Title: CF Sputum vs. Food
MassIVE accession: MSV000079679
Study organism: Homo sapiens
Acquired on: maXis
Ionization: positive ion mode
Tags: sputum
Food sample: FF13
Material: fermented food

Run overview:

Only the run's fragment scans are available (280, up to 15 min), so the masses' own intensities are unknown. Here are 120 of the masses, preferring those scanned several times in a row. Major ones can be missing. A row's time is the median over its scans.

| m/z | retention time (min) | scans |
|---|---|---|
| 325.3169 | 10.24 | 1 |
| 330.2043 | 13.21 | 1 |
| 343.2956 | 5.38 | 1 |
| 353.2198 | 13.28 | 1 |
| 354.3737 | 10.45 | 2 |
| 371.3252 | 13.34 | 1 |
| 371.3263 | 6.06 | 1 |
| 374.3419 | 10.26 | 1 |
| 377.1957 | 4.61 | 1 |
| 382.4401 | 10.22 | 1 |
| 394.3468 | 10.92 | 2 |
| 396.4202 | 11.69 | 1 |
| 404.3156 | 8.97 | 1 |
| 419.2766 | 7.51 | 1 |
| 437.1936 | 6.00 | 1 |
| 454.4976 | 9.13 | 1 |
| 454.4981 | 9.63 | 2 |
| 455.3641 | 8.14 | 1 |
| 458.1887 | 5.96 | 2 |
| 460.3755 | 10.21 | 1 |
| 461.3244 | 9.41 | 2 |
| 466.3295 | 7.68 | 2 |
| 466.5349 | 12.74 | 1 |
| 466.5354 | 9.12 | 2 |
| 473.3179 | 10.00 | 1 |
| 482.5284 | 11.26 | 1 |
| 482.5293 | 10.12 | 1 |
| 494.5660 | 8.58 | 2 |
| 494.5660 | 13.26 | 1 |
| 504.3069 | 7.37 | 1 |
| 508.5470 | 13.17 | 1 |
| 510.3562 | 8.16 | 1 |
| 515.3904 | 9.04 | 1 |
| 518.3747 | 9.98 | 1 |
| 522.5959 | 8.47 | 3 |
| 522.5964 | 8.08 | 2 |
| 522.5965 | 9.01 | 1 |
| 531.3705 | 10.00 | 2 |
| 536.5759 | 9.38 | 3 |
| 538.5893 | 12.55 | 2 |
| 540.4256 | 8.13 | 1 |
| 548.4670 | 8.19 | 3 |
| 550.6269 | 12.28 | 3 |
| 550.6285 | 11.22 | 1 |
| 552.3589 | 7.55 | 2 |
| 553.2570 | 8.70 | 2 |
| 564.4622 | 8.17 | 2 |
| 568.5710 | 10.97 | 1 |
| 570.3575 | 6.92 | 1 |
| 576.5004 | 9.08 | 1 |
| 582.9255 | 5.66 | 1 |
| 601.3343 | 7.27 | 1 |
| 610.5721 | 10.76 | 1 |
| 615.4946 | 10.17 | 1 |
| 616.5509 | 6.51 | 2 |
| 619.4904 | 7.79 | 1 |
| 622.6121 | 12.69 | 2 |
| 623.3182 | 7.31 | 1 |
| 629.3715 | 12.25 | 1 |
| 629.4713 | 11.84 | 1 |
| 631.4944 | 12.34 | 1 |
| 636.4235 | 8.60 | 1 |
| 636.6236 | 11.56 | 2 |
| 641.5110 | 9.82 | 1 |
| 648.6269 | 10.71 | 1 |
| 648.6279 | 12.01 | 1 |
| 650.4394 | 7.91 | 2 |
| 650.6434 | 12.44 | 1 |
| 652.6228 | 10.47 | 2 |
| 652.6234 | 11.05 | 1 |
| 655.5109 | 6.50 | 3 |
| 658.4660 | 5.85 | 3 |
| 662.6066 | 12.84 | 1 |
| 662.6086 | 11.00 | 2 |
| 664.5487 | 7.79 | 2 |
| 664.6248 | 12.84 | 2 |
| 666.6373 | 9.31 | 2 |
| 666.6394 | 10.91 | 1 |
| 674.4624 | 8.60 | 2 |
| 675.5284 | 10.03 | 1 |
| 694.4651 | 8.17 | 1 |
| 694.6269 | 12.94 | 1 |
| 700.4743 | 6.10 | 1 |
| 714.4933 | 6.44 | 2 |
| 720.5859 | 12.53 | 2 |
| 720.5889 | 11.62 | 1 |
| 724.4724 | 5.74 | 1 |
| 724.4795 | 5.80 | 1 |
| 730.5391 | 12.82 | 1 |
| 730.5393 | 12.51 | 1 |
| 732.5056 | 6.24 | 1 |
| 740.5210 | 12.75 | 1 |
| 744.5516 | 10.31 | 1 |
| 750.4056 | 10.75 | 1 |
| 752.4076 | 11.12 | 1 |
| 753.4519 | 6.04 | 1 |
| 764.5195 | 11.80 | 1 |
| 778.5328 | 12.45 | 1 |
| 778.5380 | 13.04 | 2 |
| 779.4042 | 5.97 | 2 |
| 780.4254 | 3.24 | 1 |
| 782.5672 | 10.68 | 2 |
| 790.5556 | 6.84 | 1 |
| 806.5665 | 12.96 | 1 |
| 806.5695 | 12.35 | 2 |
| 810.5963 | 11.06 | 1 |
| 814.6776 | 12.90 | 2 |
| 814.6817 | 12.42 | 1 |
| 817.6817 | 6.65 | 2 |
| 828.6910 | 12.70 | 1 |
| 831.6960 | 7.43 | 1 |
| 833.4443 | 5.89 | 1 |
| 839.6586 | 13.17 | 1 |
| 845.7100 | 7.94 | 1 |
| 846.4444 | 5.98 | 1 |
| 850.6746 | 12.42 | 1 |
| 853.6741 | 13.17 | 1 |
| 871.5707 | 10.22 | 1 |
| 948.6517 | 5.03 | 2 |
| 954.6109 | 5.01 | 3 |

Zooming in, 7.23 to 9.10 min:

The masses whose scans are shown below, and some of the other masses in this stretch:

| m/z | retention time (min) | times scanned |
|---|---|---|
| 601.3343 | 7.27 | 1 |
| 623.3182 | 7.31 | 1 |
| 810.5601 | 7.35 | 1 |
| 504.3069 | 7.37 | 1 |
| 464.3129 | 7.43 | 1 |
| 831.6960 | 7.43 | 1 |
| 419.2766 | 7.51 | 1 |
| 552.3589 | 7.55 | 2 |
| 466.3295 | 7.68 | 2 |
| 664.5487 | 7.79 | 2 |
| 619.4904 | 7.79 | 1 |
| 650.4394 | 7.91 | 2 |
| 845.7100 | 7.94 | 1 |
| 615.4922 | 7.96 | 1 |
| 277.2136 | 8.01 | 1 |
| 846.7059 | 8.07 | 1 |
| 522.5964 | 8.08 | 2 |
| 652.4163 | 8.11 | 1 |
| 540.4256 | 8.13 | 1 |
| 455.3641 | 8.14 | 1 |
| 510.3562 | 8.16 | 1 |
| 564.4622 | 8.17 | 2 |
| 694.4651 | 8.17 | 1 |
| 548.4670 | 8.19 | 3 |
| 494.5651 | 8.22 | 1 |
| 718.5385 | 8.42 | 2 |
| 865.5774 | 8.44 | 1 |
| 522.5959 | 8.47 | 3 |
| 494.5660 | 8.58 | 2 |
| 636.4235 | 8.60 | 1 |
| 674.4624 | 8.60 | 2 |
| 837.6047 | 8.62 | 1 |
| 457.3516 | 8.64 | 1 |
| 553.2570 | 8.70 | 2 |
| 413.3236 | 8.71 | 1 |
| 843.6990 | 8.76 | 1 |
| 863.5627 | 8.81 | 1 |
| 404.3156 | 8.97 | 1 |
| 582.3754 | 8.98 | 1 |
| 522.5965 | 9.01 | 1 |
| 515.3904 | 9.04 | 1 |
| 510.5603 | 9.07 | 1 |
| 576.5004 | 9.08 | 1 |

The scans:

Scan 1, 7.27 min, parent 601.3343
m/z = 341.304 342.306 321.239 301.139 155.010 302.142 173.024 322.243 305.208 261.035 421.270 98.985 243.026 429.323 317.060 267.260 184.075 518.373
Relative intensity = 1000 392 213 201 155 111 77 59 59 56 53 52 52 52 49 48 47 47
Likely the lipid LPI 18:0 (C27H53O12P, [M+H]+).
Peak formulas, by exact mass: 98.985: H4O4P+ | 155.010: C3H8O5P+ | 243.026: C6H12O8P+ | 341.304: C21H41O3+ | 429.323: C24H45O6+ loss of C3H9O6P

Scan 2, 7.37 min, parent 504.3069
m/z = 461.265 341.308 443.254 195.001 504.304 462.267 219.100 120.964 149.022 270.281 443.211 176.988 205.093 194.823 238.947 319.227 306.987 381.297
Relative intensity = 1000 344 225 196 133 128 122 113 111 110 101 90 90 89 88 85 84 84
Likely the lipid LPE 18:0 (C23H48NO7P, [M+Na]+).
Peak formulas, by exact mass: 270.281: C17H36NO+ | 319.227: C20H31O3+ | 381.297: C21H42NaO4+ loss of C2H6NO3P | 443.254: C21H41NaO6P+ loss of C2H7NO | 461.265: C21H43NaO7P+ loss of C2H5N | 504.304: precursor

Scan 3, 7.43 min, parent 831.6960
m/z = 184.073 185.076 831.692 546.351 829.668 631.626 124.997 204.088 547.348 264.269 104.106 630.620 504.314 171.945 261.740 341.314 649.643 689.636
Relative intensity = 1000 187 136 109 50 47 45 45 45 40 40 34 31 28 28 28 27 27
Likely the lipid SM 42:1;O3 (C47H95N2O7P, [M+H]+).
Peak formulas, by exact mass: 124.997: C4HN2O3+ | 831.692: precursor

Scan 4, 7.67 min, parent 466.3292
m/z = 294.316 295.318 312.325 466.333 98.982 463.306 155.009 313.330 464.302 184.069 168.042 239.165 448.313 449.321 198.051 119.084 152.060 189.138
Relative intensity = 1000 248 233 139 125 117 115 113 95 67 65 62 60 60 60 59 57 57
Likely the lipid LPE O-18:1 (C23H48NO6P, [M+H]+).
Peak formulas, by exact mass: 168.042: C4H11NO4P+ | 239.165: C14H23O3+ | 294.316: C20H40N+ loss of C3H9O6P | 312.325: C20H42NO+ loss of C3H7O5P | 466.333: precursor

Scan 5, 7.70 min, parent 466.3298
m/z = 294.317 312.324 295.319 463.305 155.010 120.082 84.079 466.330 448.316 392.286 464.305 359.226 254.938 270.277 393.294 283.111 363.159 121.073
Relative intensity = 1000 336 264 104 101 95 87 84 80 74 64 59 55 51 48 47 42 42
Tentatively the lipid LPE O-18:1 (C23H48NO6P, [M+H]+). This scan alone may not settle the call.
Peak formulas, by exact mass: 155.010: C3H8O5P+ | 294.317: C20H40N+ loss of C3H9O6P | 466.330: precursor

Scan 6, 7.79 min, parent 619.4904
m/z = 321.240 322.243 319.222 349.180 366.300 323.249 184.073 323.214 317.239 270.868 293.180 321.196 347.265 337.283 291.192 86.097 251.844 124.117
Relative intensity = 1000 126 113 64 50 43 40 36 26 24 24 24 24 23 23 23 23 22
Best ion formula, uncertain: C36H68NaO6+. This scan alone may not settle the call.
Peak formulas, by exact mass: 321.240: C18H34NaO3+

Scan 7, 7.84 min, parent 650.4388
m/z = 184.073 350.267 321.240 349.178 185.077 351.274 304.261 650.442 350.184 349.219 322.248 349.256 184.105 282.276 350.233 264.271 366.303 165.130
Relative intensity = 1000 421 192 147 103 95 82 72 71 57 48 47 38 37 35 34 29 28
Tentatively the lipid PC 25:1;O (C33H64NO9P, [M+H]+).
Peak formulas, by exact mass: 349.178: C16H30O6P+ | 351.274: C18H39O6+ | 650.442: precursor

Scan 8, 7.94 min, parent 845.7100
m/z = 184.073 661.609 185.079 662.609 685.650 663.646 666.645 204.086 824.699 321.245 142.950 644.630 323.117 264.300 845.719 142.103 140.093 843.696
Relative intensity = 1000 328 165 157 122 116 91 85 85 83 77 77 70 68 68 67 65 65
Likely the lipid PC O-40:2 (C48H94NO7P, [M+NH4]+).
Peak formulas, by exact mass: 663.646: C47H83O+ | 845.719: precursor

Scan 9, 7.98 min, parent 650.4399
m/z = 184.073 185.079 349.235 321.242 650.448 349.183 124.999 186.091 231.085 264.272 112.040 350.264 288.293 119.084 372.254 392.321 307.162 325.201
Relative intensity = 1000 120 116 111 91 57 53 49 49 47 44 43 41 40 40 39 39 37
Likely the lipid PC 25:1;O (C33H64NO9P, [M+H]+).
Peak formulas, by exact mass: 112.040: C5H6NO2+ | 124.999: C2H6O4P+ | 186.091: C12H12NO+ | 321.242: C20H33O3+ | 650.448: precursor

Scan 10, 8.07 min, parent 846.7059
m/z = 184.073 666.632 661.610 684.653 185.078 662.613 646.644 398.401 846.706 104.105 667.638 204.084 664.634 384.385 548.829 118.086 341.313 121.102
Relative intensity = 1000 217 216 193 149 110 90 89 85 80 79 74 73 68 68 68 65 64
Precursor loses C6H10O5 to 684.653. Fragments with one fitting formula: 121.102 C9H13+, 118.086 C5H12NO2+. Formula: undetermined. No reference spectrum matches.

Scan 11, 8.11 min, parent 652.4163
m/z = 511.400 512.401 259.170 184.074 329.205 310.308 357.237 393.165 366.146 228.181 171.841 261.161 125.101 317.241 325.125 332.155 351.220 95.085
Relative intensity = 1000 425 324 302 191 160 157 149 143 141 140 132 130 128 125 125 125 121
Precursor loses C2H8NO4P to 511.400. Fragments with one fitting formula: 95.085 C7H11+. Formula: undetermined. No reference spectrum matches.

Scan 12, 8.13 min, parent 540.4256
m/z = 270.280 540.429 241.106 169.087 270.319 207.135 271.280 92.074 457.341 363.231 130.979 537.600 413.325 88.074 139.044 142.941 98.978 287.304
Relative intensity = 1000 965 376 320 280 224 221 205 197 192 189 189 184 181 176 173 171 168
Best ion formula, uncertain: C31H58NO6+.

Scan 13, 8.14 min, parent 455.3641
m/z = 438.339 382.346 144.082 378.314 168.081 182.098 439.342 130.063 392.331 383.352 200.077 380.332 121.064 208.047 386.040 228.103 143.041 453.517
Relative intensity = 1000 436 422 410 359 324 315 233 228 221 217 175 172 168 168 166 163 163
Precursor loses NH3 to 438.339, C2H5NO2 to 380.332. Formula: undetermined. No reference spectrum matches.

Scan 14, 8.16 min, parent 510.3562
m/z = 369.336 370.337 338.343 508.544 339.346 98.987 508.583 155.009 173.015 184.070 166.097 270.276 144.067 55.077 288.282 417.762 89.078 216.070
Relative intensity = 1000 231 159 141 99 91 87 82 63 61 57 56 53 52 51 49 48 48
Composition C25H53NO7P+; not identified further. Class: Glycerophospholipids.
Peak formulas, by exact mass: 338.343: C22H44NO+ loss of C3H9O6P | 369.336: C23H45O3+ loss of C2H8NO4P

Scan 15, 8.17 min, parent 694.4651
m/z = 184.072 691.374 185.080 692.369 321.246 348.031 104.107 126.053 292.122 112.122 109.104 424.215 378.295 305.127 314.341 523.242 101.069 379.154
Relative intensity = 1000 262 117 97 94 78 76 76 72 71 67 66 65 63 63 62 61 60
Best ion formula, uncertain: C35H69NO10P+.

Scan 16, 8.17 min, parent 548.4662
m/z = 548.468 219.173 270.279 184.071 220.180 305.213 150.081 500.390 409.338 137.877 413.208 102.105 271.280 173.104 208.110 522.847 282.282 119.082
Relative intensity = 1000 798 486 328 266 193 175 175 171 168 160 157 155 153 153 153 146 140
Formula: undetermined. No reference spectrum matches.

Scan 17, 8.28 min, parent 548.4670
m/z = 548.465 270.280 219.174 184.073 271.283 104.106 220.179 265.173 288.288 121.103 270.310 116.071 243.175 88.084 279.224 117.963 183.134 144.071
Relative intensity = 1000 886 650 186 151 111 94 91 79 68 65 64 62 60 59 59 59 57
Best ion formula, uncertain: C34H62NO4+.
Peak formulas, by exact mass: 116.071: C5H10NO2+ | 219.174: C15H23O+ | 243.175: C17H23O+ | 270.280: C17H36NO+ | 548.465: precursor

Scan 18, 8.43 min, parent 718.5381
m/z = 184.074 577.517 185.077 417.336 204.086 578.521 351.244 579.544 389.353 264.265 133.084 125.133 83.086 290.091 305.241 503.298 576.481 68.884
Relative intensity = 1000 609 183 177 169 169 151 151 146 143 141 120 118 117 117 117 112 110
Composition C39H77NO8P+; not identified further. Class: Glycerophospholipids.
Peak formulas, by exact mass: 83.086: C6H11+ | 125.133: C9H17+ | 204.086: C8H14NO5+ | 290.091: C12H19O6P+• | 577.517: C37H69O4+ loss of C2H8NO4P

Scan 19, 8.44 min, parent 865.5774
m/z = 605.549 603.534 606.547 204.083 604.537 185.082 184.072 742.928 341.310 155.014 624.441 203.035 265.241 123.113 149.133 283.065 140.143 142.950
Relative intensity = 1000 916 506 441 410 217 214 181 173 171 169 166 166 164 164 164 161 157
Fragments with one fitting formula: 149.133 C11H17+, 140.143 C9H18N+. Formula: undetermined. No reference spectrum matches.

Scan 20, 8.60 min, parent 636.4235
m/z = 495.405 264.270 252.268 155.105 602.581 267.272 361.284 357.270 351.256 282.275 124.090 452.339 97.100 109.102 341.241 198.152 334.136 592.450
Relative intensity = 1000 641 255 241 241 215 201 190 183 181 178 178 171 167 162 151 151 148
Best ion formula, uncertain: C32H63NO9P+.

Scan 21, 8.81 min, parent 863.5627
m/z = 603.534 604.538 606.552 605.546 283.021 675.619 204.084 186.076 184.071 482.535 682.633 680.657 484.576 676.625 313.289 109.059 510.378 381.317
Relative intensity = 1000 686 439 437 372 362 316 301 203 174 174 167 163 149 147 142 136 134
Ion C45H84O13P+, likely [M+H]+ of C45H83O13P; structure open. Class: Glycerophospholipids.
Peak formulas, by exact mass: 283.021: C8H12O9P+ | 313.289: C23H37+ | 381.317: C27H41O+ | 603.534: C39H71O4+

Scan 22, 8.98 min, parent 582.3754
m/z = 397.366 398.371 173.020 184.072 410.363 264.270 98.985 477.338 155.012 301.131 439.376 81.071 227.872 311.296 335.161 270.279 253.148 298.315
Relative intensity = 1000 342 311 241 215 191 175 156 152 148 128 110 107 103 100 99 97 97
Best ion formula, uncertain: C28H57NO9P+.

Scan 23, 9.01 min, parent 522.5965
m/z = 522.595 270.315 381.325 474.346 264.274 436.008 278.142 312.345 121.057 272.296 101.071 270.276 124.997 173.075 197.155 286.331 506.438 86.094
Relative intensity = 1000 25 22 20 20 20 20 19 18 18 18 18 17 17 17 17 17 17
Best ion formula, uncertain: C36H76N+.

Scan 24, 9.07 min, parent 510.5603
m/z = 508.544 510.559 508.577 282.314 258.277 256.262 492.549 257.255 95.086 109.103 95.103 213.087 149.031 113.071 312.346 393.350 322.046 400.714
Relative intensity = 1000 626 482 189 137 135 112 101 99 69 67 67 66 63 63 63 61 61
Best ion formula, uncertain: C34H72NO+.

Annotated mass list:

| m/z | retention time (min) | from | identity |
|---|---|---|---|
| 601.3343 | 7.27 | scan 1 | likely LPI 18:0, C27H53O12P [M+H]+ |
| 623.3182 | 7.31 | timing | probably [M+Na]+ of the molecule that gives 601.3343 (likely LPI 18:0) |
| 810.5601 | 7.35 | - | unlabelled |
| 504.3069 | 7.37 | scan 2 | likely LPE 18:0, C23H48NO7P [M+Na]+ |
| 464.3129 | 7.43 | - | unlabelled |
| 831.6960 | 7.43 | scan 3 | likely SM 42:1;O3, C47H95N2O7P [M+H]+ |
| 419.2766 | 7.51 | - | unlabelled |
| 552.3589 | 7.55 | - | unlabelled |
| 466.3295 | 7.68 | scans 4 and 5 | likely LPE O-18:1, C23H48NO6P [M+H]+ |
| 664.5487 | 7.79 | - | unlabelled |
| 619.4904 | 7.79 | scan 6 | tentatively C36H68NaO6+ |
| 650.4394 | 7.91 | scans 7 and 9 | likely PC 25:1;O, C33H64NO9P [M+H]+ |
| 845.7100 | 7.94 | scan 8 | likely PC O-40:2, C48H94NO7P [M+NH4]+ |
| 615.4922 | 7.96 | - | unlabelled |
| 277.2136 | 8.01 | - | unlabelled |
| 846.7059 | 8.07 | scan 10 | unlabelled |
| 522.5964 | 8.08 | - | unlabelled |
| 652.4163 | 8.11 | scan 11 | unlabelled |
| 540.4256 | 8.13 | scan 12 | tentatively C31H58NO6+ |
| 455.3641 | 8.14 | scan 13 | unlabelled |
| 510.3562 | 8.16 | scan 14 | C25H53NO7P+ |
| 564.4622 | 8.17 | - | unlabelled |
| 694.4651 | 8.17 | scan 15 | tentatively C35H69NO10P+ |
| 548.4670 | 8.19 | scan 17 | tentatively C34H62NO4+ |
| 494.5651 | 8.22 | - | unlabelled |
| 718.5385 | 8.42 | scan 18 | C39H77NO8P+ |
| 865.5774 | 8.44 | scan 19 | unlabelled |
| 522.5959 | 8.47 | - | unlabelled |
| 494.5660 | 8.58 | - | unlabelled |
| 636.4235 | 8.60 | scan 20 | tentatively C32H63NO9P+ |
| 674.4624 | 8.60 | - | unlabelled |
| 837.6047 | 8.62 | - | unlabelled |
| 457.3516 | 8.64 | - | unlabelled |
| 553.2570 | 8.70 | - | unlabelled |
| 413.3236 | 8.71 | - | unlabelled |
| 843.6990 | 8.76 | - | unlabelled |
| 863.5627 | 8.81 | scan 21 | probably C45H83O13P [M+H]+ |
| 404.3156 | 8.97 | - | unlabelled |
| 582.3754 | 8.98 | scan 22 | tentatively C28H57NO9P+ |
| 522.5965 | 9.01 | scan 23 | tentatively C36H76N+ |
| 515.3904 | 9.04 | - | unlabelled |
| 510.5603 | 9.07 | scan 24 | tentatively C34H72NO+ |
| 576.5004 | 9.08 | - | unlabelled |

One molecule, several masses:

- At 7.27 min, 2 masses probably come from one molecule, likely LPI 18:0 (C27H53O12P): 601.3343 [M+H]+ and 623.3182 [M+Na]+.